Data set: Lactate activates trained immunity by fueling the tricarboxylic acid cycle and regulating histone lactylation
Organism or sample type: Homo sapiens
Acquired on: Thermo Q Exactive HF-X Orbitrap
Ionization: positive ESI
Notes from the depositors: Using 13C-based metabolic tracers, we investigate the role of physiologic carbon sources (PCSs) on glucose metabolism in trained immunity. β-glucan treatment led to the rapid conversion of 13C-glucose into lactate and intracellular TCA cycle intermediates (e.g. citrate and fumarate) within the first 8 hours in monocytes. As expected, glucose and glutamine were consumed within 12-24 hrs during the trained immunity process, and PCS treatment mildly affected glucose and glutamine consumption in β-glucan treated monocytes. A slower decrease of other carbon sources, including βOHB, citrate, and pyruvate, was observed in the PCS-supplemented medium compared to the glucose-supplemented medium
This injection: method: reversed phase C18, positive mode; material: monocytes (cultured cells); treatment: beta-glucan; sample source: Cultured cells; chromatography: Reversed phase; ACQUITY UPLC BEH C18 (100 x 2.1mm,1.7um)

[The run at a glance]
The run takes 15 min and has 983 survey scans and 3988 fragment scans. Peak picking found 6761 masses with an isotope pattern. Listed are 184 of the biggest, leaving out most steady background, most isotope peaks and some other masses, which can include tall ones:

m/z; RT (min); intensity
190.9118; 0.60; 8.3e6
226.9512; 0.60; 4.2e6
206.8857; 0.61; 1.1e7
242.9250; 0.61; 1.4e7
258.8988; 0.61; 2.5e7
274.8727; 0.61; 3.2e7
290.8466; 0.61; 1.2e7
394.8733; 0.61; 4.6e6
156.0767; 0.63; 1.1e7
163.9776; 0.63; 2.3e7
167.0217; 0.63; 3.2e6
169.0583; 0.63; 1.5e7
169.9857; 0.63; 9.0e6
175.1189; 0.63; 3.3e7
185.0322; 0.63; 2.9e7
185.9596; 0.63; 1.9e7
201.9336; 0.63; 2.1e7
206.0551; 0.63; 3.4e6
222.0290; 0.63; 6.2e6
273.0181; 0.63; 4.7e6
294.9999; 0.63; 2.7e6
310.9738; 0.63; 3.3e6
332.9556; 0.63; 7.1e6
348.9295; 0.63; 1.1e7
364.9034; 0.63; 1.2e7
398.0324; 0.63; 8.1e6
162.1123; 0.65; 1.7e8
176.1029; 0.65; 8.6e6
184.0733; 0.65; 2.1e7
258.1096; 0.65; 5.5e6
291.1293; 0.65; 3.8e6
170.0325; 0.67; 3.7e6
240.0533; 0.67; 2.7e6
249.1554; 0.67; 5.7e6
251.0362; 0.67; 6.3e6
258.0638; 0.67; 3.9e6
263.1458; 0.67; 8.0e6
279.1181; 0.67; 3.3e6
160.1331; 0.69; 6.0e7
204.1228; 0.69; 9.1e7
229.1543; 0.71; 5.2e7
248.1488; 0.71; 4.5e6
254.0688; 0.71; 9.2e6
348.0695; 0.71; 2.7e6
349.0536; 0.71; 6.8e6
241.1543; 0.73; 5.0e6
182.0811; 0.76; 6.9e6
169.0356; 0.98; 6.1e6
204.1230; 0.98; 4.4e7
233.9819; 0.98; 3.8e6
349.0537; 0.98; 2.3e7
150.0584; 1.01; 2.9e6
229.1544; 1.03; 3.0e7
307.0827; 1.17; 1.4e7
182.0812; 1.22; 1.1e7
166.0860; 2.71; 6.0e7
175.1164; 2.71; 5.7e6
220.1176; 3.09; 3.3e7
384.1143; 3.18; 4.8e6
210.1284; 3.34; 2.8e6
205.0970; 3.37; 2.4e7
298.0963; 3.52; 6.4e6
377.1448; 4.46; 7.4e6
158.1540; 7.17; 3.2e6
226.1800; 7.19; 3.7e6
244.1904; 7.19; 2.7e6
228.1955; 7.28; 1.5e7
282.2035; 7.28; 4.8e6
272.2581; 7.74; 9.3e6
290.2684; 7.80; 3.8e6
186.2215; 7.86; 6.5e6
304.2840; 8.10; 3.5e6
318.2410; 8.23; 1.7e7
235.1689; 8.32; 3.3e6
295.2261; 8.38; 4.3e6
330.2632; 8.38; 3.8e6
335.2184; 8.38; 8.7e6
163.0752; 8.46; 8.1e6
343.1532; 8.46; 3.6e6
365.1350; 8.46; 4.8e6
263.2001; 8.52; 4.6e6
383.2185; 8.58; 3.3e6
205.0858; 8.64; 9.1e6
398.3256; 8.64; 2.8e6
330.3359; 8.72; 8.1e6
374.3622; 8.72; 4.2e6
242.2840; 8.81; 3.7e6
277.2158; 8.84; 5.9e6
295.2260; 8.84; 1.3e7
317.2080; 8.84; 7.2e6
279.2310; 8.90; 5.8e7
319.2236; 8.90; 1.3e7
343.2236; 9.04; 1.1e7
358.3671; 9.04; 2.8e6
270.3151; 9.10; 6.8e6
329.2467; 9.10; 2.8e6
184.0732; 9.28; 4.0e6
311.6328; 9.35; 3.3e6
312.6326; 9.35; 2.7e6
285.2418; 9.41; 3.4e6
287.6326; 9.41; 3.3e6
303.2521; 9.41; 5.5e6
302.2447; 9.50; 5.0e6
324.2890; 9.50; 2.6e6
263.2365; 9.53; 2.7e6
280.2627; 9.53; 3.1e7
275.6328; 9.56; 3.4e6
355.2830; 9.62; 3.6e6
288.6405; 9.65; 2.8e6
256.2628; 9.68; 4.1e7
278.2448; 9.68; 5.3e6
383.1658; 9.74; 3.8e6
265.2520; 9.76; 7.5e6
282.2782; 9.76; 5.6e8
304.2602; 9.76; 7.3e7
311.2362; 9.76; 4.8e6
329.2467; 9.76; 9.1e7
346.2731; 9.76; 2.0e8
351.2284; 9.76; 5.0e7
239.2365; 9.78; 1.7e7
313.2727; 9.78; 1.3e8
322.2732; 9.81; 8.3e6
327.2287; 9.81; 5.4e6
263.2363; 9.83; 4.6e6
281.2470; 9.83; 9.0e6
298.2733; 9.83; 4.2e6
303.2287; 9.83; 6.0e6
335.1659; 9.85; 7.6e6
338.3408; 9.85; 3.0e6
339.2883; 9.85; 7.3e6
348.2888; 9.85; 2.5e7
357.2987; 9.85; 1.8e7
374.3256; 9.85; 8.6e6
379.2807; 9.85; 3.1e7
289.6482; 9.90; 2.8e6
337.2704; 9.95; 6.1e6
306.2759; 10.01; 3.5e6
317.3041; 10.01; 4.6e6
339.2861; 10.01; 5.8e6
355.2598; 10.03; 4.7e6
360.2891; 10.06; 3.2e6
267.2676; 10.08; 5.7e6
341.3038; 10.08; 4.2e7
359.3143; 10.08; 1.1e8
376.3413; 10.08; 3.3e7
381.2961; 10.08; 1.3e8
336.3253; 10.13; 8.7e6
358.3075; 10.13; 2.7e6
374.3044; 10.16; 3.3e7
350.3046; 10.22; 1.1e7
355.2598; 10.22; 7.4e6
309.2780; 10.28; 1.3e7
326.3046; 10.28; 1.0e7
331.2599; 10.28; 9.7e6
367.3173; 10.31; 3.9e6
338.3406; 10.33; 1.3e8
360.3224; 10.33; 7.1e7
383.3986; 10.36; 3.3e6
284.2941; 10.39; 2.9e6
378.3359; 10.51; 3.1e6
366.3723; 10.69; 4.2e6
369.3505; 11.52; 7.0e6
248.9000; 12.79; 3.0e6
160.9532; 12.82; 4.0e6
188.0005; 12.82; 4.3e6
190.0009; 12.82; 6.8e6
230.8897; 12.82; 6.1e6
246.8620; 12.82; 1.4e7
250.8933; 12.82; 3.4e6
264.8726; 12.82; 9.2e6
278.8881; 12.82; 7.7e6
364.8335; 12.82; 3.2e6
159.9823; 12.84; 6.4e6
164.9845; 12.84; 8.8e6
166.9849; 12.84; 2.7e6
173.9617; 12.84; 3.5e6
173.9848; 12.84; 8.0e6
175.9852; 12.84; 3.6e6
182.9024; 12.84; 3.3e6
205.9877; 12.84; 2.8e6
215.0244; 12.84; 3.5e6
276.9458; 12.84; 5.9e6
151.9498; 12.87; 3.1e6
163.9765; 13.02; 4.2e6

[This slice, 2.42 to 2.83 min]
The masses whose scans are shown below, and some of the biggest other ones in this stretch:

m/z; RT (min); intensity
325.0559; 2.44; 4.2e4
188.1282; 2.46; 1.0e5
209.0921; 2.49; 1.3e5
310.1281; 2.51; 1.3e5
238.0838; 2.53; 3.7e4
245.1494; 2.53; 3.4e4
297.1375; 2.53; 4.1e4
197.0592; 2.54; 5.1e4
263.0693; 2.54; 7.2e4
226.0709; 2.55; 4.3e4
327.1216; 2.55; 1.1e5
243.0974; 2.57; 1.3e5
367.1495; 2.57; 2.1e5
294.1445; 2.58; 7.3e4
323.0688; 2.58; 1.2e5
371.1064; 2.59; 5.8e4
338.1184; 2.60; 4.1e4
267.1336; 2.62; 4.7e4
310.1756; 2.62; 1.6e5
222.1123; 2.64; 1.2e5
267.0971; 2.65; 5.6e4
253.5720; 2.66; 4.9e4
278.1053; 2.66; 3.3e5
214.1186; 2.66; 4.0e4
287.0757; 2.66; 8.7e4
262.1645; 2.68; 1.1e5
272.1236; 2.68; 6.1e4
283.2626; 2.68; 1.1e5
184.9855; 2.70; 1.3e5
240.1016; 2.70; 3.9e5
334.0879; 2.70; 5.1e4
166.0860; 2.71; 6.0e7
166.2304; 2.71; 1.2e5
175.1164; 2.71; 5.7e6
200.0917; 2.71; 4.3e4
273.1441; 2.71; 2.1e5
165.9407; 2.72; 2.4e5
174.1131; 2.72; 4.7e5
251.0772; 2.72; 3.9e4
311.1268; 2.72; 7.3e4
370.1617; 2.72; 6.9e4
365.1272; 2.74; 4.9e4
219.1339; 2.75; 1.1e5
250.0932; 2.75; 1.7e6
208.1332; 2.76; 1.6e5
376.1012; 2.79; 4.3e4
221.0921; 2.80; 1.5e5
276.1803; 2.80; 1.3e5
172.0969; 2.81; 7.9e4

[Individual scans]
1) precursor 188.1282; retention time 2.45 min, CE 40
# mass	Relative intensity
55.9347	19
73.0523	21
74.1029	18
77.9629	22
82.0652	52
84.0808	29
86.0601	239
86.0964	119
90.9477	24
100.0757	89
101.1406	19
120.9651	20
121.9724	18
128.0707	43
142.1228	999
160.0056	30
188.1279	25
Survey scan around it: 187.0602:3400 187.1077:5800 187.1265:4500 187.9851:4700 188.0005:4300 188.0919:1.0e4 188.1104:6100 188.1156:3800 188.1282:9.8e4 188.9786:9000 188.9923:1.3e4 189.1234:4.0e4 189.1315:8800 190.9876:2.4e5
Likely formula C9H17NO3 ([M+H]+, ion C9H18NO3+). Confidence 0.92. Class: Carboxylic acids and derivatives.
Peak formulas, by exact mass: m/z 188.1279 C9H18NO3+ (precursor); m/z 142.1228 C8H16NO+; m/z 128.0707 C6H10NO2+; m/z 100.0757 C5H10NO+; m/z 86.0964 C5H12N+; m/z 86.0601 C4H8NO+; m/z 82.0652 C5H8N+
Candidates for C9H17NO3 [M+H]+, with the chance of each: 0.05 4-methyl-2-(propanoylamino)pentanoic acid, CCC(=O)NC(CC(C)C)C(=O)O; 0.05 4-methyl-2-(2-oxopropylamino)pentanoic acid, CC(=O)CNC(CC(C)C)C(=O)O; 0.04 3-methyl-2-(propanoylamino)pentanoic acid, CCC(=O)NC(C(=O)O)C(C)CC (in silico); 0.86 something else

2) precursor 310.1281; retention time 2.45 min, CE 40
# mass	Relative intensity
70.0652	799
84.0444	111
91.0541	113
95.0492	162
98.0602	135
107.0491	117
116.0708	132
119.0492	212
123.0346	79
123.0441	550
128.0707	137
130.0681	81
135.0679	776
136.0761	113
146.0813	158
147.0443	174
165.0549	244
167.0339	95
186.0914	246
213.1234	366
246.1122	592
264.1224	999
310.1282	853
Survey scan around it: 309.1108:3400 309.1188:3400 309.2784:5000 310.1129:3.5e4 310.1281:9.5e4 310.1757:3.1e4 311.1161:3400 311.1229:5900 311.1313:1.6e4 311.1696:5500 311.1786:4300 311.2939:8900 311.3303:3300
Likely formula C15H19NO6 ([M+H]+, ion C15H20NO6+). Confidence 0.94. Class: Carboxylic acids and derivatives.
Peak formulas, by exact mass: m/z 310.1282 C15H20NO6+ (precursor); m/z 264.1224 C14H18NO4+; m/z 246.1122 C14H16NO3+; m/z 186.0914 C12H12NO+; m/z 167.0339 C8H7O4+; m/z 165.0549 C9H9O3+; m/z 147.0443 C9H7O2+; m/z 146.0813 C6H12NO3+; m/z 136.0761 C8H10NO+; m/z 135.0679 C8H9NO+•; m/z 128.0707 C6H10NO2+; m/z 123.0441 C7H7O2+; m/z 119.0492 C8H7O+; m/z 116.0708 C5H10NO2+; m/z 107.0491 C7H7O+; m/z 98.0602 C5H8NO+; m/z 95.0492 C6H7O+; m/z 91.0541 C7H7+; m/z 84.0444 C4H6NO+; m/z 70.0652 C4H8N+

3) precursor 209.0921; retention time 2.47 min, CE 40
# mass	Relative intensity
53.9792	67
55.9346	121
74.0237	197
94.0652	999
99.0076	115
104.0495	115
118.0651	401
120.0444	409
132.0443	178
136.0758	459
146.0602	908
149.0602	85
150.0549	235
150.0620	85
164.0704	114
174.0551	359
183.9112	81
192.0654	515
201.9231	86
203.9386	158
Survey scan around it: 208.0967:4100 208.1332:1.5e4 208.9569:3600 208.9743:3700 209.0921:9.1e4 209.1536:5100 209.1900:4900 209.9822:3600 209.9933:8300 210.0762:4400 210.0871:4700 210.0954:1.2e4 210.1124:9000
[M+H]+ of Kynurenine (C10H12N2O3); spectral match. Nc1ccccc1C(=O)CC(N)C(=O)O.
Peak formulas, by exact mass: m/z 192.0654 C10H10NO3+; m/z 174.0551 C10H8NO2+; m/z 164.0704 C9H10NO2+; m/z 150.0549 C8H8NO2+; m/z 146.0602 C9H8NO+; m/z 136.0758 C8H10NO+ (piece *CC(=O)c1ccccc1N); m/z 132.0443 C8H6NO+; m/z 120.0444 C7H6NO+ (piece *C(=O)c1ccccc1N); m/z 118.0651 C8H8N+; m/z 104.0495 C7H6N+; m/z 99.0076 C4H3O3+; m/z 94.0652 C6H8N+ (piece *c1ccccc1N); m/z 74.0237 C2H4NO2+

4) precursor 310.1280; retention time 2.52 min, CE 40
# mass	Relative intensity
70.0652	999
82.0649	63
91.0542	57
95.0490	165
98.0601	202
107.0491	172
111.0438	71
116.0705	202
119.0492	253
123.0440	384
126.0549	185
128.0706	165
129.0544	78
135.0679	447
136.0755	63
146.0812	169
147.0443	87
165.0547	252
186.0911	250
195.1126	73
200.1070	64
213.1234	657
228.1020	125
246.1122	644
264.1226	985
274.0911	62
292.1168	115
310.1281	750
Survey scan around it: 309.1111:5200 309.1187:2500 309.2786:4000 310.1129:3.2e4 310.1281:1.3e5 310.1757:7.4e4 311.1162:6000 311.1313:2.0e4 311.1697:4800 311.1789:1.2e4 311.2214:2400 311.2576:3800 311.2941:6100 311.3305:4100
Likely formula C15H19NO6 ([M+H]+, ion C15H20NO6+). Confidence 0.93. Class: Carboxylic acids and derivatives.
Peak formulas, by exact mass: m/z 310.1281 C15H20NO6+ (precursor); m/z 292.1168 C15H18NO5+; m/z 264.1226 C14H18NO4+; m/z 246.1122 C14H16NO3+; m/z 228.1020 C14H14NO2+; m/z 200.1070 C13H14NO+; m/z 186.0911 C12H12NO+; m/z 165.0547 C9H9O3+; m/z 147.0443 C9H7O2+; m/z 146.0812 C6H12NO3+; m/z 136.0755 C8H10NO+; m/z 135.0679 C8H9NO+•; m/z 129.0544 C6H9O3+; m/z 128.0706 C6H10NO2+; m/z 126.0549 C6H8NO2+; m/z 123.0440 C7H7O2+; m/z 119.0492 C8H7O+; m/z 116.0705 C5H10NO2+; m/z 111.0438 C6H7O2+; m/z 107.0491 C7H7O+; m/z 98.0601 C5H8NO+; m/z 95.0490 C6H7O+; m/z 91.0542 C7H7+; m/z 82.0649 C5H8N+; m/z 70.0652 C4H8N+

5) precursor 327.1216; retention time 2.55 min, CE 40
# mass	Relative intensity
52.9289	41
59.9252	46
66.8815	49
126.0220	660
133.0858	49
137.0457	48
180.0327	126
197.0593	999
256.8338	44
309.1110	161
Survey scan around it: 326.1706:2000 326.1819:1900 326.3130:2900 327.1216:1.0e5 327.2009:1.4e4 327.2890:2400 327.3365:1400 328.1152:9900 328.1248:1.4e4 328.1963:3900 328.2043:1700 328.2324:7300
Likely CC(C)(CO)C(O)C(=O)NCCC(=O)NCCS(=O)(=O)O (C11H22N2O7S, [M+H]+). Confidence 0.78.
Peak formulas, by exact mass: m/z 309.1110 C11H21N2O6S+; m/z 197.0593 C5H13N2O4S+ (piece *NCCC(=O)NCCS(=O)(=O)O); m/z 180.0327 C5H10NO4S+ (piece *CCC(=O)NCCS(=O)(=O)O); m/z 133.0858 C6H13O3+ (piece *C(=O)C(O)C(C)(C)CO); m/z 126.0220 C2H8NO3S+
Candidates for C11H22N2O7S [M+H]+, with the chance of each: 0.78 CC(C)(CO)C(O)C(=O)NCCC(=O)NCCS(=O)(=O)O; 0.22 something else

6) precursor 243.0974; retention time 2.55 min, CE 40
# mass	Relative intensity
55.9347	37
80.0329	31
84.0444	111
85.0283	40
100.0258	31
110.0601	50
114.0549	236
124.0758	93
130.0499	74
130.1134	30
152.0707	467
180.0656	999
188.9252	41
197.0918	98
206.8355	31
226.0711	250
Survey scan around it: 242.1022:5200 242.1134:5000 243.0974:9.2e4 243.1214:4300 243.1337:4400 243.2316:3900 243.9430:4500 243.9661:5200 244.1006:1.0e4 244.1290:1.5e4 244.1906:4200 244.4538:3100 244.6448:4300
Likely formula C10H14N2O5 ([M+H]+, ion C10H15N2O5+). Confidence 0.93. Class: Carboxylic acids and derivatives.
Peak formulas, by exact mass: m/z 226.0711 C10H12NO5+; m/z 197.0918 C9H13N2O3+; m/z 180.0656 C9H10NO3+; m/z 152.0707 C8H10NO2+; m/z 130.0499 C5H8NO3+; m/z 124.0758 C7H10NO+; m/z 114.0549 C5H8NO2+; m/z 110.0601 C6H8NO+; m/z 84.0444 C4H6NO+
Candidates for C10H14N2O5 [M+H]+, with the chance of each: 0.23 5-amino-2-(2,6-dioxopiperidin-1-yl)-5-oxopentanoic acid, NC(=O)CCC(C(=O)O)N1C(=O)CCCC1=O; 0.08 CC1CC(=O)N(C(CCC(N)=O)C(=O)O)C1=O; 0.69 something else

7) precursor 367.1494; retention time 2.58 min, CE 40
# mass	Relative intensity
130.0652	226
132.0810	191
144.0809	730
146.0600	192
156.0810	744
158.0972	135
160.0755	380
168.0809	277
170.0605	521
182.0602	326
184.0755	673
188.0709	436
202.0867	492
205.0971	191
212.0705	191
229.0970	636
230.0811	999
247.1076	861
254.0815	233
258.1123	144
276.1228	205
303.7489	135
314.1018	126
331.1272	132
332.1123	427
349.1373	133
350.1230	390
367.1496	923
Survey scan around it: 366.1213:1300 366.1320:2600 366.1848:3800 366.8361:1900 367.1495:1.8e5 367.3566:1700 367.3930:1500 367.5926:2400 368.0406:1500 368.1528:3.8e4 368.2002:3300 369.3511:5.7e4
Possibly a dimer of the ion at 184.0755. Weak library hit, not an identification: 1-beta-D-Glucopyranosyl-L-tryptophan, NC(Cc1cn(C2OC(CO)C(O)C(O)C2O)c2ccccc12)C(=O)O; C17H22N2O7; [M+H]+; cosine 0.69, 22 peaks. Formula candidates: C17H23N2O7+, score 0.92. Top candidate: [M+H]+ of C17H22N2O7. Under C17H23N2O7+: assigned product ions: 350.1230 C17H20NO7+, 332.1123 C17H18NO6+, 331.1272 C17H19N2O5+, 314.1018 C17H16NO5+, 276.1228 C15H18NO4+, 258.1123 C15H16NO3+, 254.0815 C15H12NO3+, 247.1076 C13H15N2O3+, 230.0811 C13H12NO3+, 229.0970 C13H13N2O2+, 205.0971 C11H13N2O2+, 202.0867 C12H12NO2+, 188.0709 C11H10NO2+, 184.0755 C12H10NO+, 182.0602 C12H8NO+, 170.0605 C11H8NO+, 168.0809 C12H10N+, 160.0755 C10H10NO+, 158.0972 C11H12N+, 156.0810 C11H10N+, 146.0600 C9H8NO+, 144.0809 C10H10N+, 132.0810 C9H10N+, 130.0652 C9H8N+. Neutral losses: NH3 to 350.1230, H2O + NH3 to 332.1123, C6H10O5 to 205.0971.

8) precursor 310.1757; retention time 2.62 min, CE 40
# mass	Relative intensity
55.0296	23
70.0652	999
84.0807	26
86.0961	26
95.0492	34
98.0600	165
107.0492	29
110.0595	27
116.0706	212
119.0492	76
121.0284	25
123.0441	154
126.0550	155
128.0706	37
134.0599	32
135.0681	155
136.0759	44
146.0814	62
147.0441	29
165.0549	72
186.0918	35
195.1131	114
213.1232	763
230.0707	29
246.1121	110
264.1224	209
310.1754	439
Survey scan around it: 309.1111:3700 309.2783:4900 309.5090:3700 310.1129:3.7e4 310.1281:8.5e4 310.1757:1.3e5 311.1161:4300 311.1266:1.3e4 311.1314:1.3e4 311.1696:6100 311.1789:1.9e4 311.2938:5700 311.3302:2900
Likely Pro-Pro-Pro, O=C(O)C1CCCN1C(=O)C1CCCN1C(=O)C1CCCN1 or a close isomer (C15H23N3O4, [M+H]+). Confidence 0.76. Class: Polypeptides. The spectrum may be mixed.
Peak formulas, by exact mass: m/z 310.1754 C15H24N3O4+ (precursor); m/z 264.1224 C14H18NO4+; m/z 246.1121 C14H16NO3+; m/z 213.1232 C10H17N2O3+; m/z 195.1131 C10H15N2O2+; m/z 165.0549 C9H9O3+; m/z 146.0814 C6H12NO3+; m/z 136.0759 C8H10NO+; m/z 135.0681 C8H9NO+•; m/z 126.0550 C6H8NO2+; m/z 123.0441 C7H7O2+; m/z 119.0492 C8H7O+; m/z 116.0706 C5H10NO2+; m/z 98.0600 C5H8NO+; m/z 70.0652 C4H8N+

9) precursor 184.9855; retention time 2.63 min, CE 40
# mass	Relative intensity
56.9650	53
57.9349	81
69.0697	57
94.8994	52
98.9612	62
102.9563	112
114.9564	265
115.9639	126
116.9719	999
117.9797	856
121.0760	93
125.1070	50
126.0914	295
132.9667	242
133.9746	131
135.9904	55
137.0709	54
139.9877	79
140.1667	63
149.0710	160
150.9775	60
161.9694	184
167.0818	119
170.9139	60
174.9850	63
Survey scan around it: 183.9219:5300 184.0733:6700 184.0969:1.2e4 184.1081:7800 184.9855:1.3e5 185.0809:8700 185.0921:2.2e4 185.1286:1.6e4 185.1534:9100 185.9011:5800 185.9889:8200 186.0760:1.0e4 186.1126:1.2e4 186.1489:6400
Likely inorganic or metal-containing ion. Confidence 0.80.

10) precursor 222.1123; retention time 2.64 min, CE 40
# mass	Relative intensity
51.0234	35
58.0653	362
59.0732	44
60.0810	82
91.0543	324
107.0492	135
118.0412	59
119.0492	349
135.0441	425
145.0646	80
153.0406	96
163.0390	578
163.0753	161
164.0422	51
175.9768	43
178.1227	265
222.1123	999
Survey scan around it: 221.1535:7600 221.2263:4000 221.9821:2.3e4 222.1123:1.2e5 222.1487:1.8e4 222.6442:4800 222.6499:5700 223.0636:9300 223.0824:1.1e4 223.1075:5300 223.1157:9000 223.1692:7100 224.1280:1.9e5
The ion is C12H16NO3+. Confidence 1.00.
Peak formulas, by exact mass: m/z 222.1123 C12H16NO3+ (precursor); m/z 178.1227 C11H16NO+; m/z 163.0753 C10H11O2+; m/z 163.0390 C9H7O3+; m/z 145.0646 C10H9O+; m/z 135.0441 C8H7O2+; m/z 119.0492 C8H7O+; m/z 118.0412 C8H6O+•; m/z 107.0492 C7H7O+; m/z 91.0543 C7H7+; m/z 60.0810 C3H10N+; m/z 58.0653 C3H8N+; m/z 51.0234 C4H3+

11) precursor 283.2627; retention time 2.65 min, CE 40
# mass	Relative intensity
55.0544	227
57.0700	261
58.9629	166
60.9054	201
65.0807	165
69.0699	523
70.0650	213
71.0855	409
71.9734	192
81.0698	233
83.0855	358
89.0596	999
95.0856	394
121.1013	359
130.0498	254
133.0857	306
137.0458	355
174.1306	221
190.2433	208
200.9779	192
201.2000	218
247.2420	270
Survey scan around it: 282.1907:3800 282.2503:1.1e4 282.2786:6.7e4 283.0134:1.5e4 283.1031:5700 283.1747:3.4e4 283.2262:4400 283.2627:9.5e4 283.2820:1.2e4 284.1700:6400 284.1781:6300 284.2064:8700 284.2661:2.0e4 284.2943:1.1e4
Neutral losses: 2 H2O to 247.2420. Fragments with one fitting formula: 95.0856 C7H11+, 89.0596 C4H9O2+, 83.0855 C6H11+, 81.0698 C6H9+, 71.0855 C5H11+, 70.0650 C4H8N+, 69.0699 C5H9+, 57.0700 C4H9+, 55.0544 C4H7+. Often a marker: 89.0596 (polyethylene glycol unit), 70.0650 (proline immonium); isomers are possible.

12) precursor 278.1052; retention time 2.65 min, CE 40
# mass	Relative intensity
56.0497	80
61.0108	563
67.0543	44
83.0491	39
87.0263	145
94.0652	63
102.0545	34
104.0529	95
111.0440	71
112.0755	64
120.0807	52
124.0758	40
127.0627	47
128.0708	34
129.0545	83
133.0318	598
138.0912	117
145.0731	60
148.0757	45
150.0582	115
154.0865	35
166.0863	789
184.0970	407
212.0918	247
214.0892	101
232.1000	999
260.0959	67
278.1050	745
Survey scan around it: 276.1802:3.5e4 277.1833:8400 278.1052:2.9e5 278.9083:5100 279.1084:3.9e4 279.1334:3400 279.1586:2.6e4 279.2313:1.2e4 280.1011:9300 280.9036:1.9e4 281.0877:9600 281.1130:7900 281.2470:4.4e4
Likely formula C11H19NO5S ([M+H]+, ion C11H20NO5S+). Confidence 0.95. Class: Carboxylic acids and derivatives.
Peak formulas, by exact mass: m/z 278.1050 C11H20NO5S+ (precursor); m/z 260.0959 C11H18NO4S+; m/z 232.1000 C10H18NO3S+; m/z 214.0892 C10H16NO2S+; m/z 212.0918 C10H14NO4+; m/z 184.0970 C9H14NO3+; m/z 166.0863 C9H12NO2+; m/z 150.0582 C5H12NO2S+; m/z 148.0757 C9H10NO+; m/z 138.0912 C8H12NO+; m/z 133.0318 C5H9O2S+; m/z 129.0545 C6H9O3+; m/z 124.0758 C7H10NO+; m/z 120.0807 C8H10N+; m/z 112.0755 C6H10NO+; m/z 111.0440 C6H7O2+; m/z 104.0529 C4H10NS+; m/z 94.0652 C6H8N+; m/z 87.0263 C4H7S+; m/z 67.0543 C5H7+; m/z 61.0108 C2H5S+; m/z 56.0497 C3H6N+

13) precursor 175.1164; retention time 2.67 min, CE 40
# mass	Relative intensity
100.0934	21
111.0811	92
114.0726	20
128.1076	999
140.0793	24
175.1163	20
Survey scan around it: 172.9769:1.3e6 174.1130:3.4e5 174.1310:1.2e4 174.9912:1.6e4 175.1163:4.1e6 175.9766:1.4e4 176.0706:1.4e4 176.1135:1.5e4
Not annotated.

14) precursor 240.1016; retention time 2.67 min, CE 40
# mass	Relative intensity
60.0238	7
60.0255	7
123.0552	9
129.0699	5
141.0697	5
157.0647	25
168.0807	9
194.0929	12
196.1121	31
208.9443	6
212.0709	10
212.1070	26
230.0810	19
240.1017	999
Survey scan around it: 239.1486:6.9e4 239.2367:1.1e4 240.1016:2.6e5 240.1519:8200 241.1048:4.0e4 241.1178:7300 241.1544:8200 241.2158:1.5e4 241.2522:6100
The ion is C15H14NO2+. Confidence 0.99.
Peak formulas, by exact mass: m/z 240.1017 C15H14NO2+ (precursor); m/z 212.1070 C14H14NO+; m/z 212.0709 C13H10NO2+; m/z 196.1121 C14H14N+; m/z 168.0807 C12H10N+; m/z 157.0647 C11H9O+; m/z 141.0697 C11H9+; m/z 129.0699 C10H9+

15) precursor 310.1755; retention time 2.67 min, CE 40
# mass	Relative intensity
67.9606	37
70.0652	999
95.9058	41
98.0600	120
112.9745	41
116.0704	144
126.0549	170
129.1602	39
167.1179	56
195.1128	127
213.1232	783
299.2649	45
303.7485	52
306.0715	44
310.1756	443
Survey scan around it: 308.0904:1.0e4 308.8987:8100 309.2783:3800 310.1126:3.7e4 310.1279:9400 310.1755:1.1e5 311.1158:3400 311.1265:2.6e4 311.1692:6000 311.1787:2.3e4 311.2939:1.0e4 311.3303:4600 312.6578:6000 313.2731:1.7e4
Likely Pro-Pro-Pro, O=C(O)C1CCCN1C(=O)C1CCCN1C(=O)C1CCCN1 or a close isomer (C15H23N3O4, [M+H]+). Confidence 0.79. Class: Polypeptides.
Peak formulas, by exact mass: m/z 310.1756 C15H24N3O4+ (precursor); m/z 213.1232 C10H17N2O3+; m/z 195.1128 C10H15N2O2+; m/z 167.1179 C9H15N2O+; m/z 126.0549 C6H8NO2+; m/z 116.0704 C5H10NO2+; m/z 98.0600 C5H8NO+; m/z 70.0652 C4H8N+

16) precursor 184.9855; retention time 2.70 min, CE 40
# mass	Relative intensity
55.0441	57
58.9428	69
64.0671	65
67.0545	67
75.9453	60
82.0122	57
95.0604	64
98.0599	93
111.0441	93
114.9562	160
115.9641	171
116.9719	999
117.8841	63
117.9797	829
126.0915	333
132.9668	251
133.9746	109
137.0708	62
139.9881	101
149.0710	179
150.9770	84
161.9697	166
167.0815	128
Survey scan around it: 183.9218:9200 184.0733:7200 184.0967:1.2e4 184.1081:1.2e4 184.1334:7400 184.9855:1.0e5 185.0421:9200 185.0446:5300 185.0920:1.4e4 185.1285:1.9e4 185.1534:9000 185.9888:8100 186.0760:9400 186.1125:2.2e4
Likely inorganic or metal-containing ion. Confidence 0.80.

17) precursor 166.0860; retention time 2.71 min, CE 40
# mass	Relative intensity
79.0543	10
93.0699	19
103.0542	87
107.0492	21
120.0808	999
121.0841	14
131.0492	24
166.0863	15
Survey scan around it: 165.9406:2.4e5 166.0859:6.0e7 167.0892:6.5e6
[M+H]+, C9H11NO2, NC(Cc1ccccc1)C(=O)O, Phenylalanine [level 2]. Class: Carboxylic acids and derivatives.
Peak formulas, by exact mass: m/z 166.0863 C9H12NO2+ (precursor); m/z 131.0492 C9H7O+; m/z 120.0808 C8H10N+; m/z 107.0492 C7H7O+; m/z 103.0542 C8H7+; m/z 93.0699 C7H9+; m/z 79.0543 C6H7+

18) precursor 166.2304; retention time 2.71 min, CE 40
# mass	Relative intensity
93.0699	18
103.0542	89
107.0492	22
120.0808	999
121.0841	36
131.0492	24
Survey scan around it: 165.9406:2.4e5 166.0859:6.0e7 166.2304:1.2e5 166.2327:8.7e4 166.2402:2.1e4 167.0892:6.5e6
No confident match or formula. The spectrum may be mixed.

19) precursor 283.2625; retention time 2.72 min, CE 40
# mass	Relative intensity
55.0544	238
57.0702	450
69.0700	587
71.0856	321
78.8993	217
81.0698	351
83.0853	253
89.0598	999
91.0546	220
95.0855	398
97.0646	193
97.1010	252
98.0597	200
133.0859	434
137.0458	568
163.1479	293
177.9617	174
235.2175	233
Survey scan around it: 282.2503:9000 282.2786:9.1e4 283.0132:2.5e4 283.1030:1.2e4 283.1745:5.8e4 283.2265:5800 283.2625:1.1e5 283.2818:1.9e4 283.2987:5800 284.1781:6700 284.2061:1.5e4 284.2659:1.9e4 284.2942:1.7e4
The ion is C18H35O2+. Confidence 0.97.
Peak formulas, by exact mass: m/z 97.1010 C7H13+; m/z 97.0646 C6H9O+; m/z 95.0855 C7H11+; m/z 91.0546 C7H7+; m/z 83.0853 C6H11+; m/z 81.0698 C6H9+; m/z 71.0856 C5H11+; m/z 69.0700 C5H9+; m/z 57.0702 C4H9+; m/z 55.0544 C4H7+

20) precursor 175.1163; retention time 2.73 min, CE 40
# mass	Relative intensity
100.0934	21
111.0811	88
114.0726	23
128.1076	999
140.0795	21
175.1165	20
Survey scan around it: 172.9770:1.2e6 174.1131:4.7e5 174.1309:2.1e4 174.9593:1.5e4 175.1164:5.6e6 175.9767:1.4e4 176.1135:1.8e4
Not annotated.

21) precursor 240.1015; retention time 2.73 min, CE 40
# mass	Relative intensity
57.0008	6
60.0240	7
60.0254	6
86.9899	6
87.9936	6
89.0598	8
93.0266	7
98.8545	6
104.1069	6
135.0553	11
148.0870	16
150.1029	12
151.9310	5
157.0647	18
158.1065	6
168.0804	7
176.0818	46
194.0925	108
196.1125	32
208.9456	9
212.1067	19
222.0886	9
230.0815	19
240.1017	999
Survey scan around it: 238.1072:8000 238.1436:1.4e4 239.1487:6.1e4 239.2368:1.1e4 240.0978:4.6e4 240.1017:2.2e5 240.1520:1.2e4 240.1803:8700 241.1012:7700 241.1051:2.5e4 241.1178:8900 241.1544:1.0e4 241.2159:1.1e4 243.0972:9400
The ion is C15H14NO2+. This scan alone may not settle the call.

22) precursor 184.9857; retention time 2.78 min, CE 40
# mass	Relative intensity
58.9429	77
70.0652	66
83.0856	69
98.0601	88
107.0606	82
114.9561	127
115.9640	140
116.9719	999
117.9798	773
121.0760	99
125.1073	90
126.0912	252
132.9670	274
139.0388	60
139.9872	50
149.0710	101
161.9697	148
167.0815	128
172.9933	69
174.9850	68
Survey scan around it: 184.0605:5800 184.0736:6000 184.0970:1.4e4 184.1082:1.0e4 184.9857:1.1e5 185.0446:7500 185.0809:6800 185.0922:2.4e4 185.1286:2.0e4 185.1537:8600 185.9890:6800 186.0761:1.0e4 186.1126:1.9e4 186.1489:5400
Likely inorganic or metal-containing ion. Confidence 0.80.

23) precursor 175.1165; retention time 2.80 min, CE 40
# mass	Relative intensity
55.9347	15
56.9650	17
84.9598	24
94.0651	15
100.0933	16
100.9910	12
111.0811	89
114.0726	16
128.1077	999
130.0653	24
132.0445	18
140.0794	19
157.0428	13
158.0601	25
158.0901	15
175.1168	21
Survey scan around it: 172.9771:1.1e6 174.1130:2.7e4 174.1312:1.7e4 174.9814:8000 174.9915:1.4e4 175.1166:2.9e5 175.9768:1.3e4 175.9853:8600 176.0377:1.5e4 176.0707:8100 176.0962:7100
Unassigned.

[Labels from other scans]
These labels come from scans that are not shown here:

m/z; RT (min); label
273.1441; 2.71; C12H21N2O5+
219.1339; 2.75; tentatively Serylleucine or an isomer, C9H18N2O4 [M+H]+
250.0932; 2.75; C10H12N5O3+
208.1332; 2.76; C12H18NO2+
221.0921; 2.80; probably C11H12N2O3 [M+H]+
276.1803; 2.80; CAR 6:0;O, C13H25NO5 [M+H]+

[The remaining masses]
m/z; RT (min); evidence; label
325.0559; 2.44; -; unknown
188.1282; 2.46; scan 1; probably C9H17NO3 [M+H]+
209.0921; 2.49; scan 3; putatively Kynurenine, C10H12N2O3 [M+H]+
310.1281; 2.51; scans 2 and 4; probably C15H19NO6 [M+H]+
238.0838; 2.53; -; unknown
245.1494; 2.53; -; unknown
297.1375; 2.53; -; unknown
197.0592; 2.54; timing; probably an in-source fragment of the molecule that gives 327.1216 (likely CC(C)(CO)C(O)C(=O)NCCC(=O)NCCS(=O)(=O)O)
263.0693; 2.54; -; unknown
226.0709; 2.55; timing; probably [M+H-NH3]+ of the molecule that gives 243.0974 (C10H14N2O5)
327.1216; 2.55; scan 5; likely CC(C)(CO)C(O)C(=O)NCCC(=O)NCCS(=O)(=O)O, C11H22N2O7S [M+H]+
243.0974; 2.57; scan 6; probably C10H14N2O5 [M+H]+
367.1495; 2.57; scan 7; unknown
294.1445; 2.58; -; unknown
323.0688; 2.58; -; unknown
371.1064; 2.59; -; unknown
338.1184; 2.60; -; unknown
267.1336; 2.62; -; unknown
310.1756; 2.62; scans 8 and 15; likely Pro-Pro-Pro or an isomer, C15H23N3O4 [M+H]+ (the spectrum may be mixed)
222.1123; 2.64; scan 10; C12H16NO3+
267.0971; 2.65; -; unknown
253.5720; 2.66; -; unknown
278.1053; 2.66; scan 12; probably C11H19NO5S [M+H]+
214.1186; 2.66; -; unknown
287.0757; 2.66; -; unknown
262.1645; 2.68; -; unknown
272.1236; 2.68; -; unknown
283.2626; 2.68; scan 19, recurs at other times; C18H35O2+ (perhaps background, or a peak's tail)
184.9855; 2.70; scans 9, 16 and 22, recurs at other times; probably an inorganic or metal-containing ion (perhaps background, or a peak's tail)
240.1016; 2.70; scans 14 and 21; C15H14NO2+
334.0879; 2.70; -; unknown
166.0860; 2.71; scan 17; putatively Phenylalanine, C9H11NO2 [M+H]+
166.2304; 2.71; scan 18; unknown
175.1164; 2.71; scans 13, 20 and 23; unknown
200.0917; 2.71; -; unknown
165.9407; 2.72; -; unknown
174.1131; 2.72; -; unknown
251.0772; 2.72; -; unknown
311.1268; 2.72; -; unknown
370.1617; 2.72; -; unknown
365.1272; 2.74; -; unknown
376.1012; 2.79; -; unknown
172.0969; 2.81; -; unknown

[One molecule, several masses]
- At 2.55 min, 2 masses probably come from one molecule, likely CC(C)(CO)C(O)C(=O)NCCC(=O)NCCS(=O)(=O)O (C11H22N2O7S): 327.1216 [M+H]+ and 197.0592 fragment.
- At 2.57 min, 2 masses probably come from one molecule, C10H14N2O5: 243.0974 [M+H]+ and 226.0709 [M+H-NH3]+.